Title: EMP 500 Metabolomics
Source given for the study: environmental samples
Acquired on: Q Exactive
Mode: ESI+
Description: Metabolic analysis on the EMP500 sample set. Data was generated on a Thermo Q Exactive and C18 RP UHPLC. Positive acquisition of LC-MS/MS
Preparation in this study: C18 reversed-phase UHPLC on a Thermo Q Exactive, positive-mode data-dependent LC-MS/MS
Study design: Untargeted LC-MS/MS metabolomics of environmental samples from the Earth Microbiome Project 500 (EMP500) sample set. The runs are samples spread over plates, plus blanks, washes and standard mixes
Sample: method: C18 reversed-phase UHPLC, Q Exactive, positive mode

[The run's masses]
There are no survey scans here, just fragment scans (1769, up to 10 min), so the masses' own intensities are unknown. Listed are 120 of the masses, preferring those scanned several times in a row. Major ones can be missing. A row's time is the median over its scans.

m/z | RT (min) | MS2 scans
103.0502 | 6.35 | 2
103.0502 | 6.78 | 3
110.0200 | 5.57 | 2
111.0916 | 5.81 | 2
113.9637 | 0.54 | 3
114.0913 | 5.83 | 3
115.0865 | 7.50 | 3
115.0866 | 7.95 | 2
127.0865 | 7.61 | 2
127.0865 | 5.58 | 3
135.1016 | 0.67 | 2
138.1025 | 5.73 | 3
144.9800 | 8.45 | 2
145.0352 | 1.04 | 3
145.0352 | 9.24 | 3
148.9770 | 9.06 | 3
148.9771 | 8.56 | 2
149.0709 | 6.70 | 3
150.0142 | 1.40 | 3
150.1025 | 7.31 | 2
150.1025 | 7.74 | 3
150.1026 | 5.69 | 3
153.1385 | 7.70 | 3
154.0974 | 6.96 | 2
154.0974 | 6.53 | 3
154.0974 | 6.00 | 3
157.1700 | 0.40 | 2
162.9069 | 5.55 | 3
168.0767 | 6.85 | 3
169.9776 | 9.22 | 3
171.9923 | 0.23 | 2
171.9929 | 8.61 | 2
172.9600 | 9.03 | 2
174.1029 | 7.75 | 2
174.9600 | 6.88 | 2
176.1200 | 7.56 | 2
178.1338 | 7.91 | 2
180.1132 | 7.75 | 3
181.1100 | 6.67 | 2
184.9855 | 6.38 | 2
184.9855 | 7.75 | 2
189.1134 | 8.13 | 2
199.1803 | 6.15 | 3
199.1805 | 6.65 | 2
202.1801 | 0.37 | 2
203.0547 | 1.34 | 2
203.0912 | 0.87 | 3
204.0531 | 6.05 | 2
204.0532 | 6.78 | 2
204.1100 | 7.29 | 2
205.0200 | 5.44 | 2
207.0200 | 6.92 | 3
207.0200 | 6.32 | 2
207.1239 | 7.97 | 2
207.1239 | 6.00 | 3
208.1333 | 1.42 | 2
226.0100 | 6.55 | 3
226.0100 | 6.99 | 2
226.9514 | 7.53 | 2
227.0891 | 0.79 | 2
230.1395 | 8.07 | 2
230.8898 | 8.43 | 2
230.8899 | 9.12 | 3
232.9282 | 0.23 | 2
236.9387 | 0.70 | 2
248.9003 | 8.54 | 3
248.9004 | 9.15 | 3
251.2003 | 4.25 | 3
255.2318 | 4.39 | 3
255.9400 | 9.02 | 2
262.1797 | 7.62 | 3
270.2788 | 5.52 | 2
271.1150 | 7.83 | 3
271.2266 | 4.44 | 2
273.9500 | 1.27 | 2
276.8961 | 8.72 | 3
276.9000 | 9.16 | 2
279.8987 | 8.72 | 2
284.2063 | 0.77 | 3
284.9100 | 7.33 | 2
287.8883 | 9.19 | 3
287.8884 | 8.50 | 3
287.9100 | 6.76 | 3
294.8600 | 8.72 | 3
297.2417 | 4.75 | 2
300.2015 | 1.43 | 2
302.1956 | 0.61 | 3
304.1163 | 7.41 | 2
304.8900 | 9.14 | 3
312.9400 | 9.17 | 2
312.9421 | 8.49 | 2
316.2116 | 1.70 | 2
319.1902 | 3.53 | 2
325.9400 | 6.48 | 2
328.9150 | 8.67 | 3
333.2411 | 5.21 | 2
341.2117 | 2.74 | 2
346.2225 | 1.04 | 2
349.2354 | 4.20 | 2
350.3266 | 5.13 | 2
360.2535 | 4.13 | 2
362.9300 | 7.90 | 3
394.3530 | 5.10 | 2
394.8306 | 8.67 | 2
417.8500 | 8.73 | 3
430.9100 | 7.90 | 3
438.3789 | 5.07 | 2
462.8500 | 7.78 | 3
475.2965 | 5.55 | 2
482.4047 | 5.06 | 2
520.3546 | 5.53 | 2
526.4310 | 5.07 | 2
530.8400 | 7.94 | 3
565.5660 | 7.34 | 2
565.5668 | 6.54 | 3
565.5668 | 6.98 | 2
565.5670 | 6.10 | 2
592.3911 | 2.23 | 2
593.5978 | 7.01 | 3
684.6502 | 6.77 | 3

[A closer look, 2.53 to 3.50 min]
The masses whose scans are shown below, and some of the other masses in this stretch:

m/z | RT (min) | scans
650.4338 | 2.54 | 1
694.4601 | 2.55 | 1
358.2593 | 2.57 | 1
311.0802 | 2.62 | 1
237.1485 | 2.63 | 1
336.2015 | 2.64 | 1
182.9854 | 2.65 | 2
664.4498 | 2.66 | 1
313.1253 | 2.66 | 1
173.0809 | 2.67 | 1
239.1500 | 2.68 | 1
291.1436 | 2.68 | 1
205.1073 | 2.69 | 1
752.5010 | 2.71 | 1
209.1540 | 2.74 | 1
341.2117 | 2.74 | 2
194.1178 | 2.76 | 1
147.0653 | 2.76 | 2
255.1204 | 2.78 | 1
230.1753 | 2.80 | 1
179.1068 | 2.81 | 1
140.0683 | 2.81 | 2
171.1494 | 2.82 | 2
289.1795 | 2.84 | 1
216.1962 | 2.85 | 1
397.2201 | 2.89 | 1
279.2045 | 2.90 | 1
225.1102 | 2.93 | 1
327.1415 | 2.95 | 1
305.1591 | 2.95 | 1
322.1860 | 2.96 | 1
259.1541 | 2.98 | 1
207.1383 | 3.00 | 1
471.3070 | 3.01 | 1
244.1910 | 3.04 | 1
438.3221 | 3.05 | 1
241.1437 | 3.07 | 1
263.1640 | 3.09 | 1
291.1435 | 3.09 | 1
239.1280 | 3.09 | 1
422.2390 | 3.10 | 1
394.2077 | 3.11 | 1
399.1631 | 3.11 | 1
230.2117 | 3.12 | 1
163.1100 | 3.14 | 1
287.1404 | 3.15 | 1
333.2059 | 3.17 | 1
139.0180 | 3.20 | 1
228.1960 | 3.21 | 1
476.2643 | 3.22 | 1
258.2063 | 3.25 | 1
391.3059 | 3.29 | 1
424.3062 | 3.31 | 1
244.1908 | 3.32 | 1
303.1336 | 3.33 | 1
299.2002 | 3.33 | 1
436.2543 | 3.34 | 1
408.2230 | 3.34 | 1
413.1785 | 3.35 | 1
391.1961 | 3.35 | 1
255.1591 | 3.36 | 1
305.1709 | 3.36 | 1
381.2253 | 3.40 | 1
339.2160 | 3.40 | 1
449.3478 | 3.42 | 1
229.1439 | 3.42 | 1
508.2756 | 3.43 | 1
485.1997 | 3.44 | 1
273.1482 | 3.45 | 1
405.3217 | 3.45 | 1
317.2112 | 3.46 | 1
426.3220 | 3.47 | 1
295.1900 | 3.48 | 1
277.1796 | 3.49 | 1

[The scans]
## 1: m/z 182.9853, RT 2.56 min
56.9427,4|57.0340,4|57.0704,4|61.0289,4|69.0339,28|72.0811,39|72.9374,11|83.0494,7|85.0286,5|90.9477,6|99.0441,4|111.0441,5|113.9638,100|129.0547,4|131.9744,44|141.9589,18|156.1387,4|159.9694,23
Probably not a sample metabolite as such: iron adduct ion, FeC5H7N2O2+. Estimated probability 0.82.

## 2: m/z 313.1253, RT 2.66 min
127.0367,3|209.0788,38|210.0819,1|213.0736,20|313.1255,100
[M+Na]+ of C13H22O7; best candidate, uncertain: COC(=O)CC(C)OC(=O)CC(C)OC(=O)CC(C)O. Estimated probability 0.61.
Assigned peaks: 313.1255 C13H22NaO7+ precursor | 213.0736 C8H14NaO5+ | 209.0788 C9H14NaO4+ | 127.0367 C4H8NaO3+
Candidates for C13H22O7 [M+Na]+, with the chance of each: COC(=O)CC(C)OC(=O)CC(C)OC(=O)CC(C)O 61% | none of these 39%

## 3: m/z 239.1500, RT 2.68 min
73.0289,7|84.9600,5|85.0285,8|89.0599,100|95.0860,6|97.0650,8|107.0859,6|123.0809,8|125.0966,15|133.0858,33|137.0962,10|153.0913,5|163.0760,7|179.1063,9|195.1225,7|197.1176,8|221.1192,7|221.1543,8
Likely pentaethylene glycol, OCCOCCOCCOCCOCCO (C10H22O6, [M+H]+). A better scan would help confirm this. Estimated probability 0.72.
Assigned peaks: 195.1225 C8H19O5+ (C2H4O lost) | 153.0913 C9H13O2+ | 137.0962 C9H13O+ | 133.0858 C6H13O3+ (piece *CCOCCOCCO) | 125.0966 C8H13O+ | 123.0809 C8H11O+ | 107.0859 C8H11+ | 97.0650 C6H9O+ | 95.0860 C7H11+ | 89.0599 C4H9O2+ (piece *CCOCCO) | 85.0285 C4H5O2+ | 73.0289 C3H5O2+
Candidates for C10H22O6 [M+H]+, with the chance of each: pentaethylene glycol, OCCOCCOCCOCCOCCO 72% | none of these 28%

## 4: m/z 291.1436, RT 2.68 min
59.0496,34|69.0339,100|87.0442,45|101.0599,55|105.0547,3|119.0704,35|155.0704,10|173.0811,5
Comes out with scan 2, and the two masses fit one molecule, C13H22O7, as [M+Na]+ there and [M+H]+ here. [M+H]+ of C13H22O7; best candidate, uncertain: COC(=O)CC(C)OC(=O)CC(C)OC(=O)CC(C)O. Estimated probability 0.54.
Assigned peaks: 173.0811 C8H13O4+ | 155.0704 C8H11O3+ | 119.0704 C5H11O3+ | 101.0599 C5H9O2+ | 87.0442 C4H7O2+ | 69.0339 C4H5O+ | 59.0496 C3H7O+
Candidates for C13H22O7 [M+H]+, with the chance of each: COC(=O)CC(C)OC(=O)CC(C)OC(=O)CC(C)O 54% | 3-[3-(4-hydroxybutanoyloxy)pentanoyloxy]butanoic acid, CCC(CC(=O)OC(C)CC(=O)O)OC(=O)CCCO 4% | none of these 42%

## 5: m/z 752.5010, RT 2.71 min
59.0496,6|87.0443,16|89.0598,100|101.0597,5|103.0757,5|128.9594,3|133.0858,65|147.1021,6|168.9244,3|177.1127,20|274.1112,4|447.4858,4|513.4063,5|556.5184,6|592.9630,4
C34H74NO16+; most likely C34H70O16 as [M+NH4]+. No structure assigned. Estimated probability 0.82.
Assigned peaks: 177.1127 C8H17O4+ | 147.1021 C7H15O3+ | 133.0858 C6H13O3+ | 103.0757 C5H11O2+ | 101.0597 C5H9O2+ | 89.0598 C4H9O2+ | 87.0443 C4H7O2+ | 59.0496 C3H7O+

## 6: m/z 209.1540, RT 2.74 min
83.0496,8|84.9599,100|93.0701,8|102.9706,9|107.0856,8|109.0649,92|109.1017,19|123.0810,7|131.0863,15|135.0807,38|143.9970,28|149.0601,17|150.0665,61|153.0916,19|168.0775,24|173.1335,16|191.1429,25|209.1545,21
C13H21O2+; most likely C13H20O2 as [M+H]+. No structure assigned.

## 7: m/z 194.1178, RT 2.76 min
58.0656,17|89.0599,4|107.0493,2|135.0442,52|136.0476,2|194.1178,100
C11H16NO2+; most likely C11H16NO2 as [M]+. No structure assigned. Estimated probability 0.88.
Assigned peaks: 194.1178 C11H16NO2+ precursor | 135.0442 C8H7O2+ (C3H9N lost) | 107.0493 C7H7O+ (C4H9NO lost) | 58.0656 C3H8N+
Candidates for C11H16NO2 [M]+, with the chance of each: (4-carboxyphenyl)methyl-trimethylazanium, C[N+](C)(C)Cc1ccc(C(=O)O)cc1 57% | (3-carboxyphenyl)methyl-trimethylazanium, C[N+](C)(C)Cc1cccc(C(=O)O)c1 6% | none of these 37%

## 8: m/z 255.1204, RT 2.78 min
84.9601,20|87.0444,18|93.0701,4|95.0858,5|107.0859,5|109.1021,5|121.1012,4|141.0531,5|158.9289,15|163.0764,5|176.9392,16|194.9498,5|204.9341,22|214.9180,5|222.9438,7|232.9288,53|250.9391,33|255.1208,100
Likely inorganic or metal-containing ion. Estimated probability 0.80.

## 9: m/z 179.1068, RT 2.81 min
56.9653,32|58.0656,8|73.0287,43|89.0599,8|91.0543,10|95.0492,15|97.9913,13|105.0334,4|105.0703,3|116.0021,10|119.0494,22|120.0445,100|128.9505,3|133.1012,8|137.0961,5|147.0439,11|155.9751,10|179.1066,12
Composition C11H15O2+; not identified further.

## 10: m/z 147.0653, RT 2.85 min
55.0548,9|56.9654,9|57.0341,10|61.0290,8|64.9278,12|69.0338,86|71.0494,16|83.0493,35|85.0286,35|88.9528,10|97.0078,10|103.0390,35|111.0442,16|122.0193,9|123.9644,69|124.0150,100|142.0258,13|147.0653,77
Composition C6H11O4+; not identified further. Estimated probability 1.00.
Assigned peaks: 147.0653 C6H11O4+ precursor | 111.0442 C6H7O2+ (2 H2O lost) | 103.0390 C4H7O3+ (C2H4O lost) | 85.0286 C4H5O2+ (C2H6O2 lost) | 83.0493 C5H7O+ (CH2O2 + H2O lost) | 71.0494 C4H7O+ (C2H4O3 lost) | 69.0338 C4H5O+ (C2H6O3 lost) | 61.0290 C2H5O2+ (C4H6O2 lost) | 57.0341 C3H5O+ (C3H6O3 lost) | 55.0548 C4H7+ (C2H4O4 lost)
Candidates, with the chance of each: Isosorbide, OC1COC2C(O)COC12 as [M+H]+ 21% | 1,5-anhydro-glucitol, OCC1OCC(O)C(O)C1O as [M+H-H2O]+ 8% | Arabino-2-deoxyhexose, OCC1OC(O)CC(O)C1O as [M+H-H2O]+ 7% | 2-[(1R)-1,2-dihydroxyethyl]oxolane-3,4-diol, OCC(O)C1OCC(O)C1O as [M+H-H2O]+ 5% | 5-[(1R)-1,2-dihydroxyethyl]oxolane-2,4-diol, OCC(O)C1OC(O)CC1O as [M+H-H2O]+ 3% | none of these 56%

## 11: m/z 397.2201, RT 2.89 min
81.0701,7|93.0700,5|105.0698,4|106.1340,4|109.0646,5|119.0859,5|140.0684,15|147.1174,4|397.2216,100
Best ion formula, uncertain: C19H34NaO7+. This ion alone may not settle the call. Estimated probability 0.69.
Assigned peaks: 397.2216 C19H34NaO7+ precursor | 147.1174 C11H15+ | 119.0859 C9H11+ | 109.0646 C7H9O+ | 105.0698 C8H9+ | 93.0700 C7H9+ | 81.0701 C6H9+

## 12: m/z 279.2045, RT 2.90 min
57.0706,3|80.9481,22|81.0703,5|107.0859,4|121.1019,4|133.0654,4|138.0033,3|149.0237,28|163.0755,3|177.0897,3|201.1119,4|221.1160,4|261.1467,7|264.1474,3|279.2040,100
Small ions: 81.0703 C6H9+, 57.0706 C4H9+.

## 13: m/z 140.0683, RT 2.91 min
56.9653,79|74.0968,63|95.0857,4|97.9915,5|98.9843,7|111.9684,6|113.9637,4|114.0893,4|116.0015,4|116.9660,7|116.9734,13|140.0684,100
Best ion formula, uncertain: C5H11NNaO2+. This spectrum alone may not be enough to confirm it. Much of the strong signal is not assigned to this ion.

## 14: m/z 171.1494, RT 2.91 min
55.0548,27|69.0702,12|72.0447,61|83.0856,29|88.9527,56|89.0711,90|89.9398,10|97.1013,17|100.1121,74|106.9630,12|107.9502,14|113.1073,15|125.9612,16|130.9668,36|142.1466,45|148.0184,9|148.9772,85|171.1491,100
C9H19N2O+; most likely C9H18N2O as [M+H]+. No structure assigned. Estimated probability 0.89.
Assigned peaks: 171.1491 C9H19N2O+ precursor | 113.1073 C6H13N2+ (C3H6O lost) | 100.1121 C6H14N+ (C3H5NO lost) | 97.1013 C7H13+ (C2H6N2O lost) | 89.0711 C3H9N2O+ (C6H10 lost) | 83.0856 C6H11+ (C3H8N2O lost) | 72.0447 C3H6NO+ (C6H13N lost) | 69.0702 C5H9+ | 55.0548 C4H7+
Candidates for C9H18N2O [M+H]+, with the chance of each: 3-Cyclohexyl-1,1-dimethylurea, CN(C)C(=O)NC1CCCCC1 32% | 1-Cyclohexyl-3-ethylurea, CCNC(=O)NC1CCCCC1 4% | none of these 64%

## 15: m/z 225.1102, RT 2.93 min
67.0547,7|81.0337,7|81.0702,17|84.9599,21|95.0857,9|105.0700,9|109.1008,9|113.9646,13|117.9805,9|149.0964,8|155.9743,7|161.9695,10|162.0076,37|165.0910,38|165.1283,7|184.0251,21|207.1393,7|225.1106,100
C10H18NaO4+; most likely C10H18O4 as [M+Na]+. No structure assigned. A better scan would help confirm this. Estimated probability 0.75.
Assigned peaks: 225.1106 C10H18NaO4+ precursor | 165.0910 C10H13O2+ | 149.0964 C10H13O+ | 109.1008 C8H13+ | 105.0700 C8H9+ | 95.0857 C7H11+ | 81.0702 C6H9+ | 81.0337 C5H5O+ | 67.0547 C5H7+

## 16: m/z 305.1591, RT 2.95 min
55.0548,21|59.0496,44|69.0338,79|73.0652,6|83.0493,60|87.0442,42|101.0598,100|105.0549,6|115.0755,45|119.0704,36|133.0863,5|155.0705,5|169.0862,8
C14H25O7+; most likely C14H24O7 as [M+H]+. No structure assigned. Estimated probability 0.82.
Assigned peaks: 169.0862 C9H13O3+ | 155.0705 C8H11O3+ | 133.0863 C6H13O3+ | 119.0704 C5H11O3+ | 115.0755 C6H11O2+ | 105.0549 C4H9O3+ | 101.0598 C5H9O2+ | 87.0442 C4H7O2+ | 83.0493 C5H7O+ | 73.0652 C4H9O+ | 69.0338 C4H5O+ | 59.0496 C3H7O+ | 55.0548 C4H7+

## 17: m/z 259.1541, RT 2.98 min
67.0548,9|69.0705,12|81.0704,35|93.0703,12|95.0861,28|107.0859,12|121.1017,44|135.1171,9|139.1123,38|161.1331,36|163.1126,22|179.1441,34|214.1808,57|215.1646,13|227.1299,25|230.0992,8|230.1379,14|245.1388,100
Best ion formula, uncertain: C13H23O5+. Estimated probability 0.64.
Assigned peaks: 245.1388 C12H21O5+ (CH2 lost) | 215.1646 C12H23O3+ (CO2 lost) | 179.1441 C12H19O+ (CH4O4 lost) | 163.1126 C11H15O+ | 161.1331 C12H17+ | 139.1123 C9H15O+ | 135.1171 C10H15+ | 121.1017 C9H13+ | 107.0859 C8H11+ | 95.0861 C7H11+ | 93.0703 C7H9+ | 81.0704 C6H9+ | 69.0705 C5H9+ | 67.0548 C5H7+

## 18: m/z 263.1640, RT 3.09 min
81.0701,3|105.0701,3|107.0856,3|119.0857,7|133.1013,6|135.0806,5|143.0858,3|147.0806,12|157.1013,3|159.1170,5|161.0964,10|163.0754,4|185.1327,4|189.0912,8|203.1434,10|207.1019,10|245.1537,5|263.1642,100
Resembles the [M+H]+ spectrum of Terrecyclic Acid (C=C1C(=O)CC2C3CCC(C(=O)O)C12CC3(C)C, m/z 249.1485); the precursor differs by +CH2. 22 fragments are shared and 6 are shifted. Formula C16H22O3, [M+H]+. The formula is firmer than the structure.
Assigned peaks: 263.1642 C16H23O3+ precursor | 245.1537 C16H21O2+ (H2O lost) | 207.1019 C12H15O3+ (C4H8 lost) | 203.1434 C14H19O+ (C2H4O2 lost) | 189.0912 C12H13O2+ (C4H10O lost) | 185.1327 C14H17+ (C2H6O3 lost) | 161.0964 C11H13O+ | 159.1170 C12H15+ | 157.1013 C12H13+ | 147.0806 C10H11O+ | 143.0858 C11H11+ | 133.1013 C10H13+ | 119.0857 C9H11+ | 107.0856 C8H11+ | 105.0701 C8H9+

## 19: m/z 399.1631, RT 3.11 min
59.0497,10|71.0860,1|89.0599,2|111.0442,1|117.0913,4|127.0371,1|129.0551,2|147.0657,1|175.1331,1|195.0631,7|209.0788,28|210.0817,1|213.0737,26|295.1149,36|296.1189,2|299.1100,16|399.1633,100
C17H28NaO9+; most likely C17H28O9 as [M+Na]+. No structure assigned. Estimated probability 0.97. Class: Carboxylic acids and derivatives.
Assigned peaks: 399.1633 C17H28NaO9+ precursor | 299.1100 C12H20NaO7+ | 295.1149 C13H20NaO6+ | 213.0737 C8H14NaO5+ | 209.0788 C9H14NaO4+ | 195.0631 C8H12NaO4+ | 129.0551 C6H9O3+ | 117.0913 C6H13O2+ | 89.0599 C4H9O2+ | 59.0497 C3H7O+
Candidates for C17H28O9 [M+Na]+, with the chance of each: COC(=O)CC(C)OC(=O)CC(C)OC(=O)CC(C)OC(=O)CC(C)O (in silico) 20% | none of these 80%

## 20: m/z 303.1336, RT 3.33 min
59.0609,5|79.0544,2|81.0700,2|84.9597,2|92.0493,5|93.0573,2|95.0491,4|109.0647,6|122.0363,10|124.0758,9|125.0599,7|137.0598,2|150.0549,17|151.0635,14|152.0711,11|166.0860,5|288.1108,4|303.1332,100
Composition C16H19N2O4+; not identified further. Estimated probability 0.99.
Assigned peaks: 303.1332 C16H19N2O4+ precursor | 288.1108 C15H16N2O4+• | 166.0860 C9H12NO2+ | 152.0711 C8H10NO2+ | 151.0635 C8H9NO2+• | 150.0549 C8H8NO2+ | 137.0598 C8H9O2+ | 125.0599 C7H9O2+ | 124.0758 C7H10NO+ | 122.0363 C7H6O2+• | 109.0647 C7H9O+ | 95.0491 C6H7O+ | 93.0573 C6H7N+• | 92.0493 C6H6N+ | 81.0700 C6H9+ | 79.0544 C6H7+ | 59.0609 C2H7N2+

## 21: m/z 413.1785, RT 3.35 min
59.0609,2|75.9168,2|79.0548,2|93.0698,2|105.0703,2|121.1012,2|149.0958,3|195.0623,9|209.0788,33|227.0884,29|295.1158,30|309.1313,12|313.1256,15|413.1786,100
C18H30NaO9+; most likely C18H30O9 as [M+Na]+. No structure assigned. Estimated probability 0.96.
Assigned peaks: 413.1786 C18H30NaO9+ precursor | 313.1256 C13H22NaO7+ | 309.1313 C14H22NaO6+ | 295.1158 C13H20NaO6+ | 227.0884 C9H16NaO5+ | 209.0788 C9H14NaO4+ | 195.0623 C8H12NaO4+ | 149.0958 C10H13O+ | 121.1012 C9H13+ | 105.0703 C8H9+ | 93.0698 C7H9+ | 79.0548 C6H7+

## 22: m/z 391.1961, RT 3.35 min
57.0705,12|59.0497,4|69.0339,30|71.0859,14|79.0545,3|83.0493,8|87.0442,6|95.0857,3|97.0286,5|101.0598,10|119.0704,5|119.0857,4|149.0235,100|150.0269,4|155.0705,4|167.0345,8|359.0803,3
Elutes with scan 21, and together they fit one molecule, C18H30O9, as [M+Na]+ there and [M+H]+ here. So this ion is probably C18H31O9+.
Assigned peaks: 167.0345 C8H7O4+ | 155.0705 C8H11O3+ | 149.0235 C8H5O3+ | 119.0704 C5H11O3+ | 101.0598 C5H9O2+ | 97.0286 C5H5O2+ | 87.0442 C4H7O2+ | 83.0493 C5H7O+ | 71.0859 C5H11+ | 69.0339 C4H5O+ | 59.0497 C3H7O+ | 57.0705 C4H9+

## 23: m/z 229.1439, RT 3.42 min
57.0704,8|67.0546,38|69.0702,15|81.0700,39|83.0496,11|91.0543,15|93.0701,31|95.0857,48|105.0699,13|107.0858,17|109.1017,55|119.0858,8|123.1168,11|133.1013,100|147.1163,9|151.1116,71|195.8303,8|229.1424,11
Level 3: related to the [M+H]+ ion of 10-Methoxy-10-oxodecanoic acid, COC(=O)CCCCCCCCC(=O)O, with +C (+12.0000 Da). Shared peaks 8, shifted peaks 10. Ion C12H21O4+, neutral C12H20O4. Treat the relationship as a lead only.
Assigned peaks: 229.1424 C12H21O4+ precursor | 151.1116 C10H15O+ (C2H6O3 lost) | 133.1013 C10H13+ | 123.1168 C9H15+ | 119.0858 C9H11+ | 109.1017 C8H13+ | 107.0858 C8H11+ | 105.0699 C8H9+ | 95.0857 C7H11+ | 93.0701 C7H9+ | 91.0543 C7H7+ | 83.0496 C5H7O+ | 81.0700 C6H9+ | 69.0702 C5H9+ | 67.0546 C5H7+ | 57.0704 C4H9+

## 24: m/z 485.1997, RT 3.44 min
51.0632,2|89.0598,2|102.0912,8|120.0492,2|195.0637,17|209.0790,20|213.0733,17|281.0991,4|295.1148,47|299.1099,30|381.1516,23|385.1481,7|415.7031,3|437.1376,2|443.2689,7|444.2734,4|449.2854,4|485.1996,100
C21H34NaO11+; most likely C21H34O11 as [M+Na]+. No structure assigned. Estimated probability 0.99. Class: Carboxylic acids and derivatives.
Assigned peaks: 485.1996 C21H34NaO11+ precursor | 381.1516 C17H26NaO8+ | 299.1099 C12H20NaO7+ | 295.1148 C13H20NaO6+ | 281.0991 C12H18NaO6+ | 213.0733 C8H14NaO5+ | 209.0790 C9H14NaO4+ | 195.0637 C8H12NaO4+ | 89.0598 C4H9O2+
Candidates for C21H34O11 [M+Na]+, with the chance of each: COC(=O)CC(C)OC(=O)CC(C)OC(=O)CC(C)OC(=O)CC(C)OC(=O)CC(C)O (in silico) 23% | none of these 77%

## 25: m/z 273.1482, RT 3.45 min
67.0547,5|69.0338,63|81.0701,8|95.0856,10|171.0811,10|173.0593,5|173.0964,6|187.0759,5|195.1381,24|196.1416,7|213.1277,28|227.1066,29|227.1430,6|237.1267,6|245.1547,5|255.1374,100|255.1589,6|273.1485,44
Composition C17H21O3+; not identified further. Estimated probability 0.99.
Assigned peaks: 273.1485 C17H21O3+ precursor | 255.1374 C17H19O2+ (H2O lost) | 245.1547 C16H21O2+ (CO lost) | 237.1267 C17H17O+ (2 H2O lost) | 227.1430 C16H19O+ (CH2O2 lost) | 227.1066 C15H15O2+ (C2H6O lost) | 213.1277 C15H17O+ (C2H4O2 lost) | 187.0759 C12H11O2+ (C5H10O lost) | 173.0964 C12H13O+ | 173.0593 C11H9O2+ | 171.0811 C12H11O+ | 95.0856 C7H11+ | 81.0701 C6H9+ | 69.0338 C4H5O+ | 67.0547 C5H7+

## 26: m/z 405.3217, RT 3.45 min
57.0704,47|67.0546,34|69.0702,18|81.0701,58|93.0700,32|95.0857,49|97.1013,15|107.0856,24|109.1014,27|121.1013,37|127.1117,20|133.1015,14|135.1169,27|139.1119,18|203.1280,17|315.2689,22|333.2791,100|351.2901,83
C22H45O6+; most likely C22H44O6 as [M+H]+. No structure assigned. Estimated probability 0.98. Class: Fatty Acyls.
Assigned peaks: 351.2901 C22H39O3+ (3 H2O lost) | 333.2791 C22H37O2+ | 315.2689 C22H35O+ | 203.1280 C10H19O4+ | 139.1119 C9H15O+ | 135.1169 C10H15+ | 133.1015 C10H13+ | 127.1117 C8H15O+ | 121.1013 C9H13+ | 109.1014 C8H13+ | 107.0856 C8H11+ | 97.1013 C7H13+ | 95.0857 C7H11+ | 93.0700 C7H9+ | 81.0701 C6H9+ | 69.0702 C5H9+ | 67.0546 C5H7+ | 57.0704 C4H9+
Candidates for C22H44O6 [M+H]+, with the chance of each: CCCCCCCC(O)C(O)CCC(O)C(O)CCCCCCCCC(=O)O (in silico) 7% | 3,5,10,14,15-pentahydroxy-12,16-dimethylicosan-2-one, CCCCC(C)C(O)C(O)CC(C)CC(O)CCCCC(O)CC(O)C(C)=O 7% | 9,10,12,13-tetrahydroxydocosanoic acid, CCCCCCCCCC(O)C(O)CC(O)C(O)CCCCCCCC(=O)O 7% | none of these 79%

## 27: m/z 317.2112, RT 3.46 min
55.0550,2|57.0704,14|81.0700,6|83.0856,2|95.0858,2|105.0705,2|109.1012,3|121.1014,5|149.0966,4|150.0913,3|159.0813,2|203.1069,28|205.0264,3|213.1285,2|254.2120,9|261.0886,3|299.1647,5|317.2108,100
C20H29O3+; most likely C20H28O3 as [M+H]+. No structure assigned. Estimated probability 0.84.
Assigned peaks: 317.2108 C20H29O3+ precursor | 213.1285 C15H17O+ | 203.1069 C13H15O2+ | 159.0813 C11H11O+ | 149.0966 C10H13O+ | 121.1014 C9H13+ | 109.1012 C8H13+ | 105.0705 C8H9+ | 95.0858 C7H11+ | 83.0856 C6H11+ | 81.0700 C6H9+ | 57.0704 C4H9+ | 55.0550 C4H7+

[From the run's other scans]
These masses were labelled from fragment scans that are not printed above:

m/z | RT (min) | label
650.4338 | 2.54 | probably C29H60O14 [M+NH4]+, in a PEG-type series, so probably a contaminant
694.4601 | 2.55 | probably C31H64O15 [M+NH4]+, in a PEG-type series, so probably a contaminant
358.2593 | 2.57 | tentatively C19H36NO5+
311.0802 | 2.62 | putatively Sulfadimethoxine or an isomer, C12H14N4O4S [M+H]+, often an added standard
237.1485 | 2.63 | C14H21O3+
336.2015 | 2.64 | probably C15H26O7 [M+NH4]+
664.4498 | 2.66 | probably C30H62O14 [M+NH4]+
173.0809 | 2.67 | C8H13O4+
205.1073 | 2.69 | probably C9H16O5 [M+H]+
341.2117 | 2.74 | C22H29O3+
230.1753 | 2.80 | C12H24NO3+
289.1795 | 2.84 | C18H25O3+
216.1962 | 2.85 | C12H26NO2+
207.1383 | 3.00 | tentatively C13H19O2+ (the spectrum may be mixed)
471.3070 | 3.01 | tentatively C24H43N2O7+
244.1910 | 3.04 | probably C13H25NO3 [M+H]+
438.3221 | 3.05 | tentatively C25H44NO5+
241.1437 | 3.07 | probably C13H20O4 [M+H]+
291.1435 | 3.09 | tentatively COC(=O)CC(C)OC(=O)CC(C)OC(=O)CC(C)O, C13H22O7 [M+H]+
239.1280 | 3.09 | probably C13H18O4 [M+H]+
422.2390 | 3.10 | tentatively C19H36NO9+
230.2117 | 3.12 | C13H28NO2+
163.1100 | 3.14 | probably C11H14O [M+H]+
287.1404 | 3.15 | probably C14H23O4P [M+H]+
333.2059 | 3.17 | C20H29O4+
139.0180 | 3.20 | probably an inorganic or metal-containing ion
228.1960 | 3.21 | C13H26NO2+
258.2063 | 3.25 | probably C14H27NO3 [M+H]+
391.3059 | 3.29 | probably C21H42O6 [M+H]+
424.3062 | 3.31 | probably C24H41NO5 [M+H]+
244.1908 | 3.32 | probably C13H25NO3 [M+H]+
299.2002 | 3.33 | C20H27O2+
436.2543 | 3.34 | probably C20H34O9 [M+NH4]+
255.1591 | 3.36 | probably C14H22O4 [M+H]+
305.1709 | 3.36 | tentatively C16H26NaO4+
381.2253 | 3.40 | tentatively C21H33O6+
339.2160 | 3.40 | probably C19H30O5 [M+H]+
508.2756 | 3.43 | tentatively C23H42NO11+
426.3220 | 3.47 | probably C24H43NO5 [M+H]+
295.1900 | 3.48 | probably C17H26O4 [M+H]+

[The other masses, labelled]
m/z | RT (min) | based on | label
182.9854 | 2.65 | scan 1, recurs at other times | probably an iron adduct ion (perhaps background, or a peak's tail)
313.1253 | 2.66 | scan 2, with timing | probably [M+Na]+ of the molecule that gives 291.1436 (tentatively COC(=O)CC(C)OC(=O)CC(C)OC(=O)CC(C)O)
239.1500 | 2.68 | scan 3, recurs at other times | likely pentaethylene glycol, C10H22O6 [M+H]+, usually a lab contaminant (perhaps background, or a peak's tail)
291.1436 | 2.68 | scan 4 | tentatively COC(=O)CC(C)OC(=O)CC(C)OC(=O)CC(C)O, C13H22O7 [M+H]+
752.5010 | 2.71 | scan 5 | probably C34H70O16 [M+NH4]+
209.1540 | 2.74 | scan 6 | probably C13H20O2 [M+H]+
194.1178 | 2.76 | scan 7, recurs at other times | probably C11H16NO2 [M]+ (perhaps background, or a peak's tail)
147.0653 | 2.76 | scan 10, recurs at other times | C6H11O4+ (perhaps background, or a peak's tail)
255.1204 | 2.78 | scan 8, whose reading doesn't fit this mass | unknown
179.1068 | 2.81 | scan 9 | probably C11H15O2+
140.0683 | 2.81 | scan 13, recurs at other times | tentatively C5H11NNaO2+ (the spectrum may be mixed) (perhaps background, or a peak's tail)
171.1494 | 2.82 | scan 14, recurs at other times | probably C9H18N2O [M+H]+ (perhaps background, or a peak's tail)
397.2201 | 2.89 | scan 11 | tentatively C19H34NaO7+
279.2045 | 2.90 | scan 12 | unknown
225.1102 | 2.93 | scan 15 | probably C10H18O4 [M+Na]+
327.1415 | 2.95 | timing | probably [M+Na]+ of the molecule that gives 305.1591 (C14H24O7)
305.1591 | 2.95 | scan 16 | probably C14H24O7 [M+H]+
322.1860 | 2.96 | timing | probably [M+NH4]+ of the molecule that gives 305.1591 (C14H24O7)
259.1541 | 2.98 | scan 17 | tentatively C13H23O5+
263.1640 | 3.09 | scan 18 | probably C16H22O3 [M+H]+
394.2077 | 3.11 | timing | probably [M+NH4]+ of the molecule that gives 399.1631 (C17H28O9)
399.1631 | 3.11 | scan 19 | probably C17H28O9 [M+Na]+
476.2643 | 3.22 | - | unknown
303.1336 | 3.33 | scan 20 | C16H19N2O4+
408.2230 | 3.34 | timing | probably [M+NH4]+ of the molecule that gives 391.1961 (C18H30O9)
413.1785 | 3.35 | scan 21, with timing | probably [M+Na]+ of the molecule that gives 391.1961 (C18H30O9)
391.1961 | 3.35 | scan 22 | probably C18H30O9 [M+H]+
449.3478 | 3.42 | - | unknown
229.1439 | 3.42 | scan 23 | probably C12H20O4 [M+H]+
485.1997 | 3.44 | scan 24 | probably C21H34O11 [M+Na]+
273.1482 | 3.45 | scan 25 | C17H21O3+
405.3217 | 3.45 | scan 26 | probably C22H44O6 [M+H]+
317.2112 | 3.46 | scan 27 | probably C20H28O3 [M+H]+
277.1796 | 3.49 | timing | probably [M+H-H2O]+ of the molecule that gives 295.1900 (C17H26O4)

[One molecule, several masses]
- At 2.68 min, 2 masses probably come from one molecule, tentatively COC(=O)CC(C)OC(=O)CC(C)OC(=O)CC(C)O (C13H22O7): 291.1436 [M+H]+ and 313.1253 [M+Na]+.
- At 2.95 min, 3 masses probably come from one molecule, C14H24O7: 305.1591 [M+H]+, 327.1415 [M+Na]+ and 322.1860 [M+NH4]+.
- At 3.11 min, 2 masses probably come from one molecule, C17H28O9: 399.1631 [M+Na]+ and 394.2077 [M+NH4]+.
- At 3.35 min, 3 masses probably come from one molecule, C18H30O9: 391.1961 [M+H]+, 413.1785 [M+Na]+ and 408.2230 [M+NH4]+.
- At 3.48 min, 2 masses probably come from one molecule, C17H26O4: 295.1900 [M+H]+ and 277.1796 [M+H-H2O]+.